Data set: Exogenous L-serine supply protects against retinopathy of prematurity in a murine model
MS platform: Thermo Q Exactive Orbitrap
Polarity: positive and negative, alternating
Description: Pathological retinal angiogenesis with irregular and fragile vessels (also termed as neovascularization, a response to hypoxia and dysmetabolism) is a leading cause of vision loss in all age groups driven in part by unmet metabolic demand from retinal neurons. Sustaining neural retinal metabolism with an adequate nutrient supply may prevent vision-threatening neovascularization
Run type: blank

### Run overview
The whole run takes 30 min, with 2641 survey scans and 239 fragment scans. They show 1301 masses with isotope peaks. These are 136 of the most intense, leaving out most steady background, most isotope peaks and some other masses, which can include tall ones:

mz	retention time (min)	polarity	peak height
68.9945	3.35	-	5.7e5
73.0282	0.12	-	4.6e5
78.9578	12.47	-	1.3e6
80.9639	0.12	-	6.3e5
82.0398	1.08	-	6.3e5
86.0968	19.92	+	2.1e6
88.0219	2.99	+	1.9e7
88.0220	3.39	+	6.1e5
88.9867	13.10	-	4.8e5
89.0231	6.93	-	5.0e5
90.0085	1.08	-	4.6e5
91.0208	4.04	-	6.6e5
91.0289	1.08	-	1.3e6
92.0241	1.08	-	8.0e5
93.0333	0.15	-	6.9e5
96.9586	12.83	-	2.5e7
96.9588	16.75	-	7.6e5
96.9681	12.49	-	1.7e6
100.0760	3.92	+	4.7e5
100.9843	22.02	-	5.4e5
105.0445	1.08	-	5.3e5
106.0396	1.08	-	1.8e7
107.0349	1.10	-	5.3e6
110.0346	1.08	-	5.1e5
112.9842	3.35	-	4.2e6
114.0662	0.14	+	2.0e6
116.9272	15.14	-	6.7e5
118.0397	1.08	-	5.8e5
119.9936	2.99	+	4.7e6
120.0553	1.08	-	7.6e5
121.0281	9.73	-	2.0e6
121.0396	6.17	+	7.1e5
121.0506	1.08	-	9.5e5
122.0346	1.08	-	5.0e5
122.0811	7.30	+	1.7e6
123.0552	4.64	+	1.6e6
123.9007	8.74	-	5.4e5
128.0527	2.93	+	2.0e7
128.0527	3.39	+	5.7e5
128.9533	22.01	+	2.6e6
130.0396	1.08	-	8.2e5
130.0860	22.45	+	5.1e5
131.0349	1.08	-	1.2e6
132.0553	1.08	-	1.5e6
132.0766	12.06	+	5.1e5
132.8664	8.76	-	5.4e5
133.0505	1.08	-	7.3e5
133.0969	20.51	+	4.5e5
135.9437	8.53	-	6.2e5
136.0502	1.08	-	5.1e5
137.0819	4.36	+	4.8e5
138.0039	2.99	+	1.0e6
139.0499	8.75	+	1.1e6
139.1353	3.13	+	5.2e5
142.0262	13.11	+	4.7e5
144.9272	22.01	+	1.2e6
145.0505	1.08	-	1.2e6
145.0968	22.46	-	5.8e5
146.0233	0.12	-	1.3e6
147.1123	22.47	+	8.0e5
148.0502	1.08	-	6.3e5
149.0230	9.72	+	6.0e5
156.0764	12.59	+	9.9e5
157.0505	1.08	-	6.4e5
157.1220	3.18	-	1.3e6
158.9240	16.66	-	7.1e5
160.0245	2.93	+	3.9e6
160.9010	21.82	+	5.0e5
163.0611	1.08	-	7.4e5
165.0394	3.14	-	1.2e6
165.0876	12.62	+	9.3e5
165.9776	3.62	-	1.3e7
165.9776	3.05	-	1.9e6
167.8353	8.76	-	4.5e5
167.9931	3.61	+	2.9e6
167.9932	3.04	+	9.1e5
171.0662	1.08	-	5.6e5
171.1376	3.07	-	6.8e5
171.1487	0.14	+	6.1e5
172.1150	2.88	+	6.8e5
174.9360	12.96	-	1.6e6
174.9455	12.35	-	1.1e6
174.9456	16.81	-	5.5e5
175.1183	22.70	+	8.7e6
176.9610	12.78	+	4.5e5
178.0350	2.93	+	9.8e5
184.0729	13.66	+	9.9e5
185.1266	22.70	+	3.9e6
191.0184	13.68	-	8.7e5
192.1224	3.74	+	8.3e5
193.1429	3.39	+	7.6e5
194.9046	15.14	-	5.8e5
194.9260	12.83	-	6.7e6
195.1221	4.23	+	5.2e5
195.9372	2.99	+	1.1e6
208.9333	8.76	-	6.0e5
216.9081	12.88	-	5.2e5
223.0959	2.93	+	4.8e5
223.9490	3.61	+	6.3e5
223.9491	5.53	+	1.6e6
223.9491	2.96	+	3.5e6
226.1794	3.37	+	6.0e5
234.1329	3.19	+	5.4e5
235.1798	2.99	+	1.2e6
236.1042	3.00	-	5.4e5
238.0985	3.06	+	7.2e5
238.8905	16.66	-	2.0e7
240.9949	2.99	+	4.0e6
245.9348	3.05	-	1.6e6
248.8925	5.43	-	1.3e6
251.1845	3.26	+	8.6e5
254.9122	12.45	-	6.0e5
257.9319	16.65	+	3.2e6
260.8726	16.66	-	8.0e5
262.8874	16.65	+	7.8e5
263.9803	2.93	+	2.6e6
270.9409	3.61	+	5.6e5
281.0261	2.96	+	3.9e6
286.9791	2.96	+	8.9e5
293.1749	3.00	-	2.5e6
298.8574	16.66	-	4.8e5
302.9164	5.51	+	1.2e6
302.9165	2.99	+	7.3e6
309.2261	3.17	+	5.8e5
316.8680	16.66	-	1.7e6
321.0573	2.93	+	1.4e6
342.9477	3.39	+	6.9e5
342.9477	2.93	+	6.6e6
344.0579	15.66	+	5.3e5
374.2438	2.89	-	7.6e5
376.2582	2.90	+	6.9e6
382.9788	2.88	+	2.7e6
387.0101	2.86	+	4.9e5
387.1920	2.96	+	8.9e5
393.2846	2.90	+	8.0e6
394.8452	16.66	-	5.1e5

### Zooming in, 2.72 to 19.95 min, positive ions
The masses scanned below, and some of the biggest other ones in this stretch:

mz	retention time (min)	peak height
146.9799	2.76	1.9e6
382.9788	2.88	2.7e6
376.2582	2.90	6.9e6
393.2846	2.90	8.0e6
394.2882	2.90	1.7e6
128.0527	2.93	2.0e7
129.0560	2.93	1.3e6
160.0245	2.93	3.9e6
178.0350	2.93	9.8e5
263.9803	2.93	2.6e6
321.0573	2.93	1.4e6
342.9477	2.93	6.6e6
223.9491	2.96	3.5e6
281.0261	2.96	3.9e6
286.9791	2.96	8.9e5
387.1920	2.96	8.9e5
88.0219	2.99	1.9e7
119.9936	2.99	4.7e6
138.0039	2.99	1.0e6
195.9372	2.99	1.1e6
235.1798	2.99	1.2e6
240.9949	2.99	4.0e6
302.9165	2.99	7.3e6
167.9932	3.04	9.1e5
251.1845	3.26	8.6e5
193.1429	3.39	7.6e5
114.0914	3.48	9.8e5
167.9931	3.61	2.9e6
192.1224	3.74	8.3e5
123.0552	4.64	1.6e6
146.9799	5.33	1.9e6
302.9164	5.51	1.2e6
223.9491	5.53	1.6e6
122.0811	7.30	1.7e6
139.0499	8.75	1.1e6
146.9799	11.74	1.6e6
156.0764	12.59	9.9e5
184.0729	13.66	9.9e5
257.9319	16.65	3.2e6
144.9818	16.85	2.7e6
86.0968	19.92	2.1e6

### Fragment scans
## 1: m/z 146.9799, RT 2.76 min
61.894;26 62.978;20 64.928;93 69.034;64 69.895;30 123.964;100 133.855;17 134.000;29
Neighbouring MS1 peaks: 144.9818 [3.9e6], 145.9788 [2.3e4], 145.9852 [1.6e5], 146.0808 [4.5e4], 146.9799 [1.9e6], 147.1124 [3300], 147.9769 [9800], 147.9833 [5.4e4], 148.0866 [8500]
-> Reads as inorganic or metal-containing ion. Estimated probability 0.65.

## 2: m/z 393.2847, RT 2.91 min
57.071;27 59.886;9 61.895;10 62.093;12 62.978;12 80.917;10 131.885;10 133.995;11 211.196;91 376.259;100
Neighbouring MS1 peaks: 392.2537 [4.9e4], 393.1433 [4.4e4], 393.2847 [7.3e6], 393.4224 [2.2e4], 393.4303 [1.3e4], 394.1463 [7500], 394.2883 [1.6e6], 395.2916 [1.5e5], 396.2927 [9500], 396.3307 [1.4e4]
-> Ion formula probably C21H37N4O3+. A better scan would help confirm this. Some main peaks are unassigned, so the spectrum may be mixed.

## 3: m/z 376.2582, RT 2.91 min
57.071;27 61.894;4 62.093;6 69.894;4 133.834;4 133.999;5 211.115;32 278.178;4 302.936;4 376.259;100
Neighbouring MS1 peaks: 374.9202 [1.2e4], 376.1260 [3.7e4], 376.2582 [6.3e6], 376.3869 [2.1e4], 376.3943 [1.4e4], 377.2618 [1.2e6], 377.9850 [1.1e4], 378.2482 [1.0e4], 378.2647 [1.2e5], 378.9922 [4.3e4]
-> Appears at about the same time as scan 2, which has this ion among its fragments, so it may be a piece formed before the scan. Without that clue: Ion formula probably C21H34N3O3+. Another ion of the same compound would help confirm this.

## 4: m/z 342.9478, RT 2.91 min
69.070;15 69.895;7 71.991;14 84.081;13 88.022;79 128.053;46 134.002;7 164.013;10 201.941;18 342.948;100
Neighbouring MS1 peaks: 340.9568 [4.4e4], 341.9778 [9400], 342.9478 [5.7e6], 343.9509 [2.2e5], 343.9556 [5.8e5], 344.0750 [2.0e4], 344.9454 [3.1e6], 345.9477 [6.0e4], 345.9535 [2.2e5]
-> Unassigned.

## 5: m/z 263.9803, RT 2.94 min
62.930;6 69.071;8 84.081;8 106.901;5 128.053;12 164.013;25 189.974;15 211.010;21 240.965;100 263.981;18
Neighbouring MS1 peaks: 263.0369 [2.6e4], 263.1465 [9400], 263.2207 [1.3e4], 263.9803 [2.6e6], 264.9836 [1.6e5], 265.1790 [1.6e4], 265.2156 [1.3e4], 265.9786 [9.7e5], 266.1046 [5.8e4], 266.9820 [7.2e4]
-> No confident match or formula.

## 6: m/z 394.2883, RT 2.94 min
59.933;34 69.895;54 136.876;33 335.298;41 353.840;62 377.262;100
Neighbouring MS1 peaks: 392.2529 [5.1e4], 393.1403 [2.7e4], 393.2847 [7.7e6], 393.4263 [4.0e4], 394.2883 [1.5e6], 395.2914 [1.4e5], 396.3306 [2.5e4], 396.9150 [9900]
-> Ion formula probably C21H37N4O3+. The selected precursor is its M+1 isotope peak.

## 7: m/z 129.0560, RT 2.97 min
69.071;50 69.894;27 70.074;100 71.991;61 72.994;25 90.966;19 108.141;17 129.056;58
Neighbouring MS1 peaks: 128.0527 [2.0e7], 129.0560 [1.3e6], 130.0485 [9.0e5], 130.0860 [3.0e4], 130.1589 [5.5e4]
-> Ion formula probably C6H10NS+. The selected precursor is its M+1 isotope peak.

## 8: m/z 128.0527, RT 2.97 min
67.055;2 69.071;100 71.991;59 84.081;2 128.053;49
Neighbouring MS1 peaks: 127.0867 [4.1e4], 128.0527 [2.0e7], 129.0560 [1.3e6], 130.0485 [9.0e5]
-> Composition C6H10NS+; not identified further. Estimated probability 1.00.

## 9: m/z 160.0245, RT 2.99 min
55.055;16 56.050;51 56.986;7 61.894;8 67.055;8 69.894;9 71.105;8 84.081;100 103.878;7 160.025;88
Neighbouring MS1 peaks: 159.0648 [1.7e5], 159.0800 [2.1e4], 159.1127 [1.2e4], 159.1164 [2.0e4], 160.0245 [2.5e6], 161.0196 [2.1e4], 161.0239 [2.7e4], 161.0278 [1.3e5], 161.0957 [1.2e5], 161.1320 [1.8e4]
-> Tentative formulas, best first: C6H10NS2+ 0.79. If right, neutral C6H9NS2, [M+H]+.

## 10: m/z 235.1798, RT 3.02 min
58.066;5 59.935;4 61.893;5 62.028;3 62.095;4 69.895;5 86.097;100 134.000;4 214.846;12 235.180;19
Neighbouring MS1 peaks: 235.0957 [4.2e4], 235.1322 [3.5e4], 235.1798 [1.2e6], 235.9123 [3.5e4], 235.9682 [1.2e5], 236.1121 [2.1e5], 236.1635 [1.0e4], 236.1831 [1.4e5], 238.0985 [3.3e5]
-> Ion C14H23N2O+, likely [M+H]+ of C14H22N2O; structure open. A better scan would help confirm this. Estimated probability 0.92.

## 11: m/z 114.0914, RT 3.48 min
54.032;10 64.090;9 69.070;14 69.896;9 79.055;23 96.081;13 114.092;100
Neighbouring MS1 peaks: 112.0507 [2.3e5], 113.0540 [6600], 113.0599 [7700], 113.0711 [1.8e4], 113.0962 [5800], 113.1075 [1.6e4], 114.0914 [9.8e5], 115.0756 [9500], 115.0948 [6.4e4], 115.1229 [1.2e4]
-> [M+H]+ of C6H11NO; best candidate, uncertain: Caprolactam, OC1=NCCCCC1. Estimated probability 0.59.
Structure candidates for C6H11NO [M+H]+, most likely first: Caprolactam, OC1=NCCCCC1 59%; 2-iminocyclohexan-1-ol, N=C1CCCCC1O 6%; 4-aminocyclohex-3-en-1-ol, NC1=CCC(O)CC1 5%; Cyclohexanone oxime, ON=C1CCCCC1 5%; other 25%

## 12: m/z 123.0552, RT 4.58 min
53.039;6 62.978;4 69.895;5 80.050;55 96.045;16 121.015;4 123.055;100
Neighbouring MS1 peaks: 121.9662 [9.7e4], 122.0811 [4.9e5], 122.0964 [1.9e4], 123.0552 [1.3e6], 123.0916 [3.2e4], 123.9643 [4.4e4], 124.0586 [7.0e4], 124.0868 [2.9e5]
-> Likely Nicotinamide, NC(=O)c1cccnc1 (C6H6N2O, [M+H]+). Estimated probability 0.87.
Structure candidates for C6H6N2O [M+H]+, most likely first: Nicotinamide, NC(=O)c1cccnc1 87%; Isonicotinamide, NC(=O)c1ccncc1 4%; other 9%

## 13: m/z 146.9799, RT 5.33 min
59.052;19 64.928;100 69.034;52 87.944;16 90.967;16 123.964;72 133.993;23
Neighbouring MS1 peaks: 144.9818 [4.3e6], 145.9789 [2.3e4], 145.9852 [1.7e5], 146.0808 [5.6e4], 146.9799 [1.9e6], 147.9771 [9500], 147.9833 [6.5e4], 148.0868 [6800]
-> Reads as inorganic or metal-containing ion. Estimated probability 0.65.

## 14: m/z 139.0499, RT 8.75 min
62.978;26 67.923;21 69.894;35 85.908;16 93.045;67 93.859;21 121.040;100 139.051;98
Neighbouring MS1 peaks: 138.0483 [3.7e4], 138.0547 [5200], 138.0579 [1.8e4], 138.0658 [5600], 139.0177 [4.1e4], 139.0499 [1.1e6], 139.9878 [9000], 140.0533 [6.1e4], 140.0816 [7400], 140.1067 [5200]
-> [M+H]+ of C6H6N2O2; best candidate, uncertain: Urocanic acid, O=C(O)C=Cc1cnc[nH]1. Estimated probability 0.56.
Structure candidates for C6H6N2O2 [M+H]+, most likely first: Urocanic acid, O=C(O)C=Cc1cnc[nH]1 56%; 2-aminonicotinic acid, Nc1ncccc1C(=O)O 6%; 4-aminonicotinic acid, Nc1ccncc1C(=O)O 5%; other 33%

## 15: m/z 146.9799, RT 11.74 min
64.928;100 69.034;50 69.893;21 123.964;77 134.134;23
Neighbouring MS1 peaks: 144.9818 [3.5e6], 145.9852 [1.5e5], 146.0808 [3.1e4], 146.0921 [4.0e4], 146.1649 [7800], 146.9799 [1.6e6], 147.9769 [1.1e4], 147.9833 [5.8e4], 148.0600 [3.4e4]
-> Reads as inorganic or metal-containing ion. Estimated probability 0.65.

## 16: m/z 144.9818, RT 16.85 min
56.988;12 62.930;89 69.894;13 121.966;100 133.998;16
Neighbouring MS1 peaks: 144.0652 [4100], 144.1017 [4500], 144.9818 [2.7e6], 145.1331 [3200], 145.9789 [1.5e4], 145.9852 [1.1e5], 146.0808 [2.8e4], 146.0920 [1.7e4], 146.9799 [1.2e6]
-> Reads as inorganic or metal-containing ion. Estimated probability 0.65.

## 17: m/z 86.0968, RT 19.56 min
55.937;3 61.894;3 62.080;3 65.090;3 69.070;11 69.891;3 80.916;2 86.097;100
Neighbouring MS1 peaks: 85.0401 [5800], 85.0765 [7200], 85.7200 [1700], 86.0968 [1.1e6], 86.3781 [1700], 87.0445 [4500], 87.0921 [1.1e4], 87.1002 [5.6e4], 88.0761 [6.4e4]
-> Neutral losses: NH3 to 69.070.

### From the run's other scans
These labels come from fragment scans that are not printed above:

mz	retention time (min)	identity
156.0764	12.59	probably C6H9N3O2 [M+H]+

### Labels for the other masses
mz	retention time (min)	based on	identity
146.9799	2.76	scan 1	probably an inorganic or metal-containing ion
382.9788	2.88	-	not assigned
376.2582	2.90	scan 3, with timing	C21H34N3O3+, probably an in-source fragment of the molecule that gives 393.2846 (tentatively C21H37N4O3+)
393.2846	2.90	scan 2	tentatively C21H37N4O3+ (the spectrum may be mixed)
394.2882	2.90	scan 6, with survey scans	probably an isotope peak of 393.2846
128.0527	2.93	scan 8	C6H10NS+
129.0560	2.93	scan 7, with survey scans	probably an isotope peak of 128.0527
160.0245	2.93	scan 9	not assigned
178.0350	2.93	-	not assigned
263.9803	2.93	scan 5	not assigned
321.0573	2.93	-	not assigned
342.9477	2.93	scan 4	not assigned
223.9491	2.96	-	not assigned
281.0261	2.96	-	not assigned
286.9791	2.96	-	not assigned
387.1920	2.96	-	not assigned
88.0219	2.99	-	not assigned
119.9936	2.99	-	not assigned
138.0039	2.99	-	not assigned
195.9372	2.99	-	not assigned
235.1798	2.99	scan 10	probably C14H22N2O [M+H]+
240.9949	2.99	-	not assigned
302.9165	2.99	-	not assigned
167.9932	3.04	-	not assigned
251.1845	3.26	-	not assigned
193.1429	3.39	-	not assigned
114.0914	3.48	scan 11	tentatively Caprolactam, C6H11NO [M+H]+, usually a lab contaminant
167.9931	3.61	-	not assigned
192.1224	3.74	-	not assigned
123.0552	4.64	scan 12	likely Nicotinamide, C6H6N2O [M+H]+
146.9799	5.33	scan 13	probably an inorganic or metal-containing ion
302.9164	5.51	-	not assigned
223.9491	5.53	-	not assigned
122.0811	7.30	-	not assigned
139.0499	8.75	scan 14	tentatively Urocanic acid, C6H6N2O2 [M+H]+
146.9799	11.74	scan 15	probably an inorganic or metal-containing ion
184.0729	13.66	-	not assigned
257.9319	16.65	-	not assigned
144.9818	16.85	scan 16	probably an inorganic or metal-containing ion
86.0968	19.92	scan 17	not assigned